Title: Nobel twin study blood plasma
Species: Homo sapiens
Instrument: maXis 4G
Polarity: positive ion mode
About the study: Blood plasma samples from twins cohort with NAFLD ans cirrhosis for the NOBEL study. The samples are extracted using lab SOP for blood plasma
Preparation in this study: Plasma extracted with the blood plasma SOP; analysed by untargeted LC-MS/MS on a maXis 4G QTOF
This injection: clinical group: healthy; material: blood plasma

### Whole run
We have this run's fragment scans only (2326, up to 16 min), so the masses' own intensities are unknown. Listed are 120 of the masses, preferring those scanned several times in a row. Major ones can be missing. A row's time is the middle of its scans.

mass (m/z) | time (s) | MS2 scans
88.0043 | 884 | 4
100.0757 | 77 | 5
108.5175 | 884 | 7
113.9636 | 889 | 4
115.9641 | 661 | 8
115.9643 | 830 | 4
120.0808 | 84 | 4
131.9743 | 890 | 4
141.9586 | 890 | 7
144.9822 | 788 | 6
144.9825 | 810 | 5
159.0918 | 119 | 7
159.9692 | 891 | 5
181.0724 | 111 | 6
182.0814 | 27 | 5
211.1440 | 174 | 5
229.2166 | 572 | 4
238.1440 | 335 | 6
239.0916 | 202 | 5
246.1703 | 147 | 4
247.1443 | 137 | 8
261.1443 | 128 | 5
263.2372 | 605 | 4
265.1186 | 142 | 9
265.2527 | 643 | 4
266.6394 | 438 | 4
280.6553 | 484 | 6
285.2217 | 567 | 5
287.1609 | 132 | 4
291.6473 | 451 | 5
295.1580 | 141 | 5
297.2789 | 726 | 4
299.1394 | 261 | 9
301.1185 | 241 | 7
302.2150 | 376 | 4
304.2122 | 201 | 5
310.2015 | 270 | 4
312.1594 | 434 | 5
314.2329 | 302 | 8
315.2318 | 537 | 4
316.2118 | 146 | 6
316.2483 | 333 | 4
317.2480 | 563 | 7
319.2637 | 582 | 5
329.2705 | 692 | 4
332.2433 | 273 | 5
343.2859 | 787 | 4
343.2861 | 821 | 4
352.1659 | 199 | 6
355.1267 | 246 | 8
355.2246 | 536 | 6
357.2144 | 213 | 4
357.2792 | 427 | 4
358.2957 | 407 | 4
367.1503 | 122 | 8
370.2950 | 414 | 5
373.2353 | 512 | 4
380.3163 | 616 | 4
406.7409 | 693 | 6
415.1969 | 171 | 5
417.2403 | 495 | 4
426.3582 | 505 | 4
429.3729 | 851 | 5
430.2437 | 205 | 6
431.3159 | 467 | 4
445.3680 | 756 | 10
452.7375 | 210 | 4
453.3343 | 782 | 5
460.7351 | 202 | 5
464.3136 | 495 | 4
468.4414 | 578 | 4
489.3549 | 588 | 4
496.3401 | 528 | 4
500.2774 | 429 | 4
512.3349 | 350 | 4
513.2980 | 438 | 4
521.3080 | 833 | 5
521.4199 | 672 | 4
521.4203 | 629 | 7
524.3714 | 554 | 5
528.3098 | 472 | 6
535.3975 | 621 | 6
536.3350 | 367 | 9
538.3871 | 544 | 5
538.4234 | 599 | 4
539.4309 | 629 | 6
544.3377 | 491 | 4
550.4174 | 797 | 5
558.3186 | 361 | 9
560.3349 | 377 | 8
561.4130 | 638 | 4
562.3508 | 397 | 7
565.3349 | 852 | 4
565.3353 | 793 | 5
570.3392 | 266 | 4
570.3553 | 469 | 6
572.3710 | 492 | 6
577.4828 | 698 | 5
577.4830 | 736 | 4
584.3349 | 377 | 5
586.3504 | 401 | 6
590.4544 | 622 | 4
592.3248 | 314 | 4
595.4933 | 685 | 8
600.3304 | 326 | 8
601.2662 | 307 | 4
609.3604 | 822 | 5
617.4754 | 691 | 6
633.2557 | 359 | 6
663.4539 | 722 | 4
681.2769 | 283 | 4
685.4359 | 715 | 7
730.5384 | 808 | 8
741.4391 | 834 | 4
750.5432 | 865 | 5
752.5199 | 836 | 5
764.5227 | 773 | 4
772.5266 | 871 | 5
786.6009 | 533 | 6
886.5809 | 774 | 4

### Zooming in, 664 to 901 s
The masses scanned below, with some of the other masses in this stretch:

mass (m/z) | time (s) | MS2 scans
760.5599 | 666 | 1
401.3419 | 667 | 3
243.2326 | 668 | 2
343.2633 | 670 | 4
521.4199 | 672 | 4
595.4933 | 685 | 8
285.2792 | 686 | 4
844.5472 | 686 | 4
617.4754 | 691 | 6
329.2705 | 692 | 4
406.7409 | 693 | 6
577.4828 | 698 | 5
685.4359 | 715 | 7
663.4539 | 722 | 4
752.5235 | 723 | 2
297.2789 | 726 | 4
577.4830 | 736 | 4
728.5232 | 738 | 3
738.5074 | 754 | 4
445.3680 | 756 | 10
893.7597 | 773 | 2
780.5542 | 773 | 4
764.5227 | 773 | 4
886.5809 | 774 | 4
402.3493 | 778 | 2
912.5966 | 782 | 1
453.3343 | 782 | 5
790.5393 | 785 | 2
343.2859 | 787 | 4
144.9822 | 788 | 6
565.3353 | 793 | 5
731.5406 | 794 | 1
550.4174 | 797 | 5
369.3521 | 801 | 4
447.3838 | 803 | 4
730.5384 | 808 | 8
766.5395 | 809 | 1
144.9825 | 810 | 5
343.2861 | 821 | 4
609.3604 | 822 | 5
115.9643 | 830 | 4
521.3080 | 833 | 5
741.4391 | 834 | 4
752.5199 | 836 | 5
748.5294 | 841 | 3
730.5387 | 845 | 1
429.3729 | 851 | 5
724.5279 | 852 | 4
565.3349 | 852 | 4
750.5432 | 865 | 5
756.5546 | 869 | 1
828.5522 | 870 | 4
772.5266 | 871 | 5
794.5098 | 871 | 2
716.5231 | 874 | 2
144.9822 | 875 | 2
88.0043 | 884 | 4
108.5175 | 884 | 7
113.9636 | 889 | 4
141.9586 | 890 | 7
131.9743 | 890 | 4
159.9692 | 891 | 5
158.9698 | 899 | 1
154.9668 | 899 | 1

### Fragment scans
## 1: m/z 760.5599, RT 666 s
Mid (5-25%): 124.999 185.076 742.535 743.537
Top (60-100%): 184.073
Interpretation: Ion formula probably C40H79N3O8P+. (p = 0.70).
Ranked candidates for C40H79N3O8P [M+H]+:
  CCCCCCCCCCCCCCCC(=O)OCC(COP(=O)(O)OCC[N+](C)(C)C)OC(=O)CCCCCCCCCCC1(CCCC)N=N1: 0.13
  CCCCCCCCCCCCCC(=O)OCC(COP(=O)(O)OCC[N+](C)(C)C)OC(=O)CCCCC1(CCCCCCCCCCCC)N=N1: 0.06
  CCCCCCCCCCCCCCCC(=O)OCC(COP(=O)(O)OCC[N+](C)(C)C)OC(=O)CCCCC1(CCCCCCCCCC)N=N1: 0.05
  CCCCCCCCCCCCCC(=O)OCC(COP(=O)(O)OCC[N+](C)(C)C)OC(=O)CCCCCCCCCCCCC1(CCCC)N=N1: 0.05
  other: 0.71
Assigned peaks:
  184.073 = C5H15NO4P+
  124.999 = C2H6O4P+

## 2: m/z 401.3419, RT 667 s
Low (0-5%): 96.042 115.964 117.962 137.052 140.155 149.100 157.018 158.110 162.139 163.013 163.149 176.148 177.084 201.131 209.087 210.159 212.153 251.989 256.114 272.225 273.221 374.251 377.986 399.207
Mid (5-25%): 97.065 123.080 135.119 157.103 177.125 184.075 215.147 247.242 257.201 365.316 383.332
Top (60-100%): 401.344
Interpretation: Precursor loses H2O to 383.332. By mass alone: 163.149 C12H19+. Formula: undetermined. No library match.

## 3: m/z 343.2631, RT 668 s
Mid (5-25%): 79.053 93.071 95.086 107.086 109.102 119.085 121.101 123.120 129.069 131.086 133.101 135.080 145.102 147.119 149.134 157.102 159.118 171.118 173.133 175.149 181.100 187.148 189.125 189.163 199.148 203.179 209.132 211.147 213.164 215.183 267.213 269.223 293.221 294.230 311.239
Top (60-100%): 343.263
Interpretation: The ion is C23H35O2+. (p = 0.99).
Assigned peaks:
  343.263 = C23H35O2+ (precursor)
  213.164 = C16H21+
  203.179 = C15H23+
  199.148 = C15H19+
  189.163 = C14H21+
  187.148 = C14H19+
  181.100 = C14H13+
  175.149 = C13H19+
  157.102 = C12H13+
  145.102 = C11H13+
  135.080 = C9H11O+
  133.101 = C10H13+
  131.086 = C10H11+
  129.069 = C10H9+
  121.101 = C9H13+
  119.085 = C9H11+
  107.086 = C8H11+
  95.086 = C7H11+
  93.071 = C7H9+

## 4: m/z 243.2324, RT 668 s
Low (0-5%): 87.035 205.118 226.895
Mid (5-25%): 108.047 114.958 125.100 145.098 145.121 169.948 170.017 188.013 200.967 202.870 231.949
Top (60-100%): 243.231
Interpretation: Ion formula probably C15H31O2+. This scan alone may not settle the call.

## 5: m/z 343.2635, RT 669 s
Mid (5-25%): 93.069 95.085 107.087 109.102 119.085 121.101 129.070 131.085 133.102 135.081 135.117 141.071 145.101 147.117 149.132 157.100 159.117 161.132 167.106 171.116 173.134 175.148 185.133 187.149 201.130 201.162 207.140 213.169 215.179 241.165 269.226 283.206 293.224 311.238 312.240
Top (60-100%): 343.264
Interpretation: Tentatively the lipid FA 22:6 methyl ester (C23H34O2, [M+H]+). (p = 0.53).
Assigned peaks:
  343.264 = C23H35O2+ (precursor)
  311.238 = C22H31O+
  283.206 = C20H27O+
  269.226 = C20H29+
  215.179 = C16H23+
  187.149 = C14H19+
  185.133 = C14H17+
  175.148 = C13H19+
  167.106 = C10H15O2+
  161.132 = C12H17+
  159.117 = C12H15+
  149.132 = C11H17+
  147.117 = C11H15+
  145.101 = C11H13+
  135.117 = C10H15+
  135.081 = C9H11O+
  131.085 = C10H11+
  129.070 = C10H9+
  121.101 = C9H13+
  119.085 = C9H11+
  109.102 = C8H13+
  95.085 = C7H11+

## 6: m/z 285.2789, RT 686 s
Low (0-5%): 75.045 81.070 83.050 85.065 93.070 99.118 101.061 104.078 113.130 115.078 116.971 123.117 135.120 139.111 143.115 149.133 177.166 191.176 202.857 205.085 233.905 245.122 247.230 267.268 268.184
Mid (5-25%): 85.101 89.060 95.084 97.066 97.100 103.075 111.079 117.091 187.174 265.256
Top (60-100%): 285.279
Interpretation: The ion is C18H37O2+. (p = 1.00).
Assigned peaks:
  285.279 = C18H37O2+ (precursor)
  267.268 = C18H35O+
  149.133 = C11H17+
  139.111 = C9H15O+
  123.117 = C9H15+
  117.091 = C6H13O2+
  103.075 = C5H11O2+
  97.100 = C7H13+
  93.070 = C7H9+
  85.101 = C6H13+
  85.065 = C5H9O+
  83.050 = C5H7O+
  81.070 = C6H9+
  75.045 = C3H7O2+

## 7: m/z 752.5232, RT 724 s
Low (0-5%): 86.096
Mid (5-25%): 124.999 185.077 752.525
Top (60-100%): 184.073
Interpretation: [M+H]+ of PC 34:5, C42H74NO8P (rule-based lipid annotation).
Assigned peaks:
  752.525 = C42H75NO8P+ (precursor)
  184.073 = C5H15NO4P+
  124.999 = C2H6O4P+
  86.096 = C5H12N+

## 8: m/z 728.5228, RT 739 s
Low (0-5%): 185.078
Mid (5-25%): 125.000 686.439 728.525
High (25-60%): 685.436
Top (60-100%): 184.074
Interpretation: Fragments are those of a phosphatidylcholine. Mass fits PC 32:3, C40H74NO8P, as [M+H]+. Sum composition; the individual chains are not resolved.
Assigned peaks:
  728.525 = C40H75NO8P+ (precursor)
  184.074 = C5H15NO4P+
  125.000 = C2H6O4P+

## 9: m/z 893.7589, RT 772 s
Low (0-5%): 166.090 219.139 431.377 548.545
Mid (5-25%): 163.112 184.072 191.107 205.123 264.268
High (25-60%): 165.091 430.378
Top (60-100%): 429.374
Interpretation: The ion is C58H101O6+. (p = 0.97).
Assigned peaks:
  429.374 = C29H49O2+
  219.139 = C14H19O2+
  205.123 = C13H17O2+
  191.107 = C12H15O2+
  165.091 = C10H13O2+
  163.112 = C11H15O+

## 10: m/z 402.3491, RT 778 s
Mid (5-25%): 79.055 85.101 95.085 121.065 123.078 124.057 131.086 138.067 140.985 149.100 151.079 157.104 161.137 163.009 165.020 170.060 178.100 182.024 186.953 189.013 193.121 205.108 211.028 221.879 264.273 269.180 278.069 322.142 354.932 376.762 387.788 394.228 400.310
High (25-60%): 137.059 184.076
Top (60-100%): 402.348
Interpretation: By mass alone: 121.065 C8H9O+, 85.101 C6H13+. Formula: undetermined. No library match.

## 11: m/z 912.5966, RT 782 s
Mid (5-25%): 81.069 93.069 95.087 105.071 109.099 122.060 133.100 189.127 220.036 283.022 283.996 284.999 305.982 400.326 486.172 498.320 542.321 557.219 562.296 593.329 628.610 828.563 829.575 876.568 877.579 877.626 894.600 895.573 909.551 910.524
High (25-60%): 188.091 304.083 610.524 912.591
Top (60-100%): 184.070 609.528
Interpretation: Ion formula probably C49H87NO12P+. This ion alone may not settle the call.

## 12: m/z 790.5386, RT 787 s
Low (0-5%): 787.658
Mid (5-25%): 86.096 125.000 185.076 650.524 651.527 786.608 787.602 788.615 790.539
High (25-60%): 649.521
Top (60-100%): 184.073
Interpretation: The ion is C45H77NO8P+. (p = 1.00). Class: Glycerophospholipids.
Assigned peaks:
  790.539 = C45H77NO8P+ (precursor)
  649.521 = C43H69O4+
  184.073 = C5H15NO4P+
  125.000 = C2H6O4P+
  86.096 = C5H12N+

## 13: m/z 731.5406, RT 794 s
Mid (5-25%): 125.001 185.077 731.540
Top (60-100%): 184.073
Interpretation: Probably PC 32:2, C40H76NO8P, as [M+H]+. What was isolated is the M+1 isotope of that ion. (p = 0.82)

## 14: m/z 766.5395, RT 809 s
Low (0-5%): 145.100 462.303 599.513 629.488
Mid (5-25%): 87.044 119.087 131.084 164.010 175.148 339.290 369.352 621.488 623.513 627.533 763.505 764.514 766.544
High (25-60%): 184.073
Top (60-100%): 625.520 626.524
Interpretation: The ion is C43H77NO8P+. (p = 0.99). Class: Glycerophospholipids.
Assigned peaks:
  766.544 = C43H77NO8P+ (precursor)
  629.488 = C36H70O6P+
  627.533 = C41H71O4+
  625.520 = C41H69O4+
  621.488 = C41H65O4+
  369.352 = C27H45+
  339.290 = C21H39O3+
  184.073 = C5H15NO4P+
  175.148 = C13H19+
  164.010 = C4H7NO4P+
  87.044 = C4H7O2+

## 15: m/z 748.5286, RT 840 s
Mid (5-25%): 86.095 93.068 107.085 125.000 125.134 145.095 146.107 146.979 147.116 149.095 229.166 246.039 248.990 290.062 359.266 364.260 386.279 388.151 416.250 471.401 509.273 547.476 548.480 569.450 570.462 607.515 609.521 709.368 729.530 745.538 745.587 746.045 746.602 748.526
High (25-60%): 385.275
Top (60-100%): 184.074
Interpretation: Ion formula probably C43H75NO7P+. (p = 0.74).
Assigned peaks:
  748.526 = C43H75NO7P+ (precursor)
  548.480 = C31H67NO4P+
  547.476 = C38H61NO+•
  388.151 = C17H27NO7P+
  385.275 = C28H35N+•
  364.260 = C18H39NO4P+
  184.074 = C5H15NO4P+
  147.116 = C11H15+
  125.000 = C2H6O4P+
  107.085 = C8H11+

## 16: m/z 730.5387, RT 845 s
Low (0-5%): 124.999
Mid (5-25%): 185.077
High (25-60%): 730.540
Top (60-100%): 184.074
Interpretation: The ion is C40H77NO8P+. (p = 1.00).
Assigned peaks:
  730.540 = C40H77NO8P+ (precursor)
  184.074 = C5H15NO4P+
  124.999 = C2H6O4P+

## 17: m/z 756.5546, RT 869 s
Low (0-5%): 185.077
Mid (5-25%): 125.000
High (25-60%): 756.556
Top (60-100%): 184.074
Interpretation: phosphatidylcholine; PC 34:3; C42H78NO8P; [M+H]+.
Assigned peaks:
  756.556 = C42H79NO8P+ (precursor)
  184.074 = C5H15NO4P+
  125.000 = C2H6O4P+

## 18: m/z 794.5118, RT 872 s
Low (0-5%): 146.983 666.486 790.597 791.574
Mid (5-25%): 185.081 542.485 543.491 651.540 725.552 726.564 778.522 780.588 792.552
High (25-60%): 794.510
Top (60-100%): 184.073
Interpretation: Appears at about the same time as scan 17, and the two masses fit one molecule, C42H78NO8P, as [M+H]+ there and [M+K]+ here. Going by this scan only: Tentatively the lipid PE 42:10 (C47H74NO8P, [M+H-H2O]+). (p = 0.56).
Assigned peaks:
  794.510 = C47H73NO7P+ (precursor)
  185.081 = C9H13O4+
  184.073 = C5H15NO4P+
  146.983 = C4H4O4P+

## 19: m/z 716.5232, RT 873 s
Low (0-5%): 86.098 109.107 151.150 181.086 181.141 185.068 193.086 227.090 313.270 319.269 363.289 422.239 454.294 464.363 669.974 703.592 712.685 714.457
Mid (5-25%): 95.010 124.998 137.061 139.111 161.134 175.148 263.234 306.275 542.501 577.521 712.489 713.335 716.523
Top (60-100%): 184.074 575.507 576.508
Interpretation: The ion is C39H75NO8P+.

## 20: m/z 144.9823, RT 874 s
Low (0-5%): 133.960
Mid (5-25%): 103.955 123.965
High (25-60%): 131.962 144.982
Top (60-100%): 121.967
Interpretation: Reads as inorganic or metal-containing ion. (p = 0.80)

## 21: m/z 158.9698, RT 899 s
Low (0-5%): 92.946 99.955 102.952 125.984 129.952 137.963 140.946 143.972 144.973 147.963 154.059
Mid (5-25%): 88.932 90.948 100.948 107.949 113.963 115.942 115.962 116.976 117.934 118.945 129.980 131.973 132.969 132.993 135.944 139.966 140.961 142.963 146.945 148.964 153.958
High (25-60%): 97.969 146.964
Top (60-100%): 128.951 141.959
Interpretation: Reads as inorganic or metal-containing ion. (p = 0.65)

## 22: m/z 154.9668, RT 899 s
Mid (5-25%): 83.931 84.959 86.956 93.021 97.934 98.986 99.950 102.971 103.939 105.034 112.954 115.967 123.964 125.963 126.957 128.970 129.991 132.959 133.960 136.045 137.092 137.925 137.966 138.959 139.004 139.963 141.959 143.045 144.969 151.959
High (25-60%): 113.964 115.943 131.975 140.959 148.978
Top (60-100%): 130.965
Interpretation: Reads as inorganic or metal-containing ion. (p = 0.65)

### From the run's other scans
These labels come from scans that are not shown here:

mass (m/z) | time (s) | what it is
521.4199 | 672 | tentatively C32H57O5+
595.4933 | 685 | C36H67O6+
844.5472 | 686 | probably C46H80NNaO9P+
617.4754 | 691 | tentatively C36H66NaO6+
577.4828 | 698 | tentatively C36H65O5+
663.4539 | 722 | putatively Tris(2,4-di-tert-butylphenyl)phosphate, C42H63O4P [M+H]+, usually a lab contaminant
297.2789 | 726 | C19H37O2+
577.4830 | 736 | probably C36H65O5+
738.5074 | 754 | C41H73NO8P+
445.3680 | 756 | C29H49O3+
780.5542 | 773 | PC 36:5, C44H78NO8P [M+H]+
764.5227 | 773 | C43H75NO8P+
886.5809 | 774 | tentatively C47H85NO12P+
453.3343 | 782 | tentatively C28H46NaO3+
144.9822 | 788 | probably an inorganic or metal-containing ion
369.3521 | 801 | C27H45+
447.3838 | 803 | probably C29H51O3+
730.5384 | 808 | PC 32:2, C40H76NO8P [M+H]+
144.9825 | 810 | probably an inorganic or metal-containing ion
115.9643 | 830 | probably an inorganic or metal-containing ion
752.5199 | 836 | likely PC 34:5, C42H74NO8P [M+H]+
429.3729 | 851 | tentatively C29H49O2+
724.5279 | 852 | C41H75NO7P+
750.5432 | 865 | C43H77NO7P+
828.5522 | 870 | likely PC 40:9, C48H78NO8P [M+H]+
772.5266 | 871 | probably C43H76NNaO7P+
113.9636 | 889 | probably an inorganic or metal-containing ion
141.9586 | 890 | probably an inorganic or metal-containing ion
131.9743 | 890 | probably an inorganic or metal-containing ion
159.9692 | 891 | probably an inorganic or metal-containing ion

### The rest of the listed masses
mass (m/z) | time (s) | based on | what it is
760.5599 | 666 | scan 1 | tentatively C40H79N3O8P+
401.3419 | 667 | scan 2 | unlabelled
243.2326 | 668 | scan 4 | tentatively C15H31O2+
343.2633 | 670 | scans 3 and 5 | tentatively FA 22:6 methyl ester, C23H34O2 [M+H]+
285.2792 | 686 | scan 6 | C18H37O2+
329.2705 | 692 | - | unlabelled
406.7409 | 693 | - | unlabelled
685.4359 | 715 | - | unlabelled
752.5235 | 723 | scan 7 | PC 34:5, C42H74NO8P [M+H]+
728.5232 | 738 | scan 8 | PC 32:3, C40H74NO8P [M+H]+
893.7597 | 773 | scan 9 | C58H101O6+
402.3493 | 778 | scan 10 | unlabelled
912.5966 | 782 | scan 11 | tentatively C49H87NO12P+
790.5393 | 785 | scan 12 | C45H77NO8P+
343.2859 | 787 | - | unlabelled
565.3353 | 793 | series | probably an ethoxylated polymer, one of a series 44.026 Da apart in neutral mass
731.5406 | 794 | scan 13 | perhaps an isotope peak of C40H77NO8P+
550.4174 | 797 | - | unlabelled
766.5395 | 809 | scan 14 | C43H77NO8P+
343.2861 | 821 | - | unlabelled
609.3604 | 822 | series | probably an ethoxylated polymer, one of a series 44.026 Da apart in neutral mass
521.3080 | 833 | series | probably an ethoxylated polymer, one of a series 44.026 Da apart in neutral mass
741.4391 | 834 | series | probably an ethoxylated polymer, one of a series 44.026 Da apart in neutral mass
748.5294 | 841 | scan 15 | tentatively C43H75NO7P+
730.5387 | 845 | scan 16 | C40H77NO8P+
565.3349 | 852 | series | probably an ethoxylated polymer, one of a series 44.026 Da apart in neutral mass
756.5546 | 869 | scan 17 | PC 34:3, C42H78NO8P [M+H]+
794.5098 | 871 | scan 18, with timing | tentatively PE 42:10, C47H74NO8P [M+H-H2O]+, though it may just be [M+K]+ of the molecule that gives 756.5546 (PC 34:3)
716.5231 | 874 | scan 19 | probably C39H75NO8P+
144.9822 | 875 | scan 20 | probably an inorganic or metal-containing ion
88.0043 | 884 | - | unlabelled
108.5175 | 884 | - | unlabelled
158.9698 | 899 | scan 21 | probably an inorganic or metal-containing ion
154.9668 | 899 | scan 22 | probably an inorganic or metal-containing ion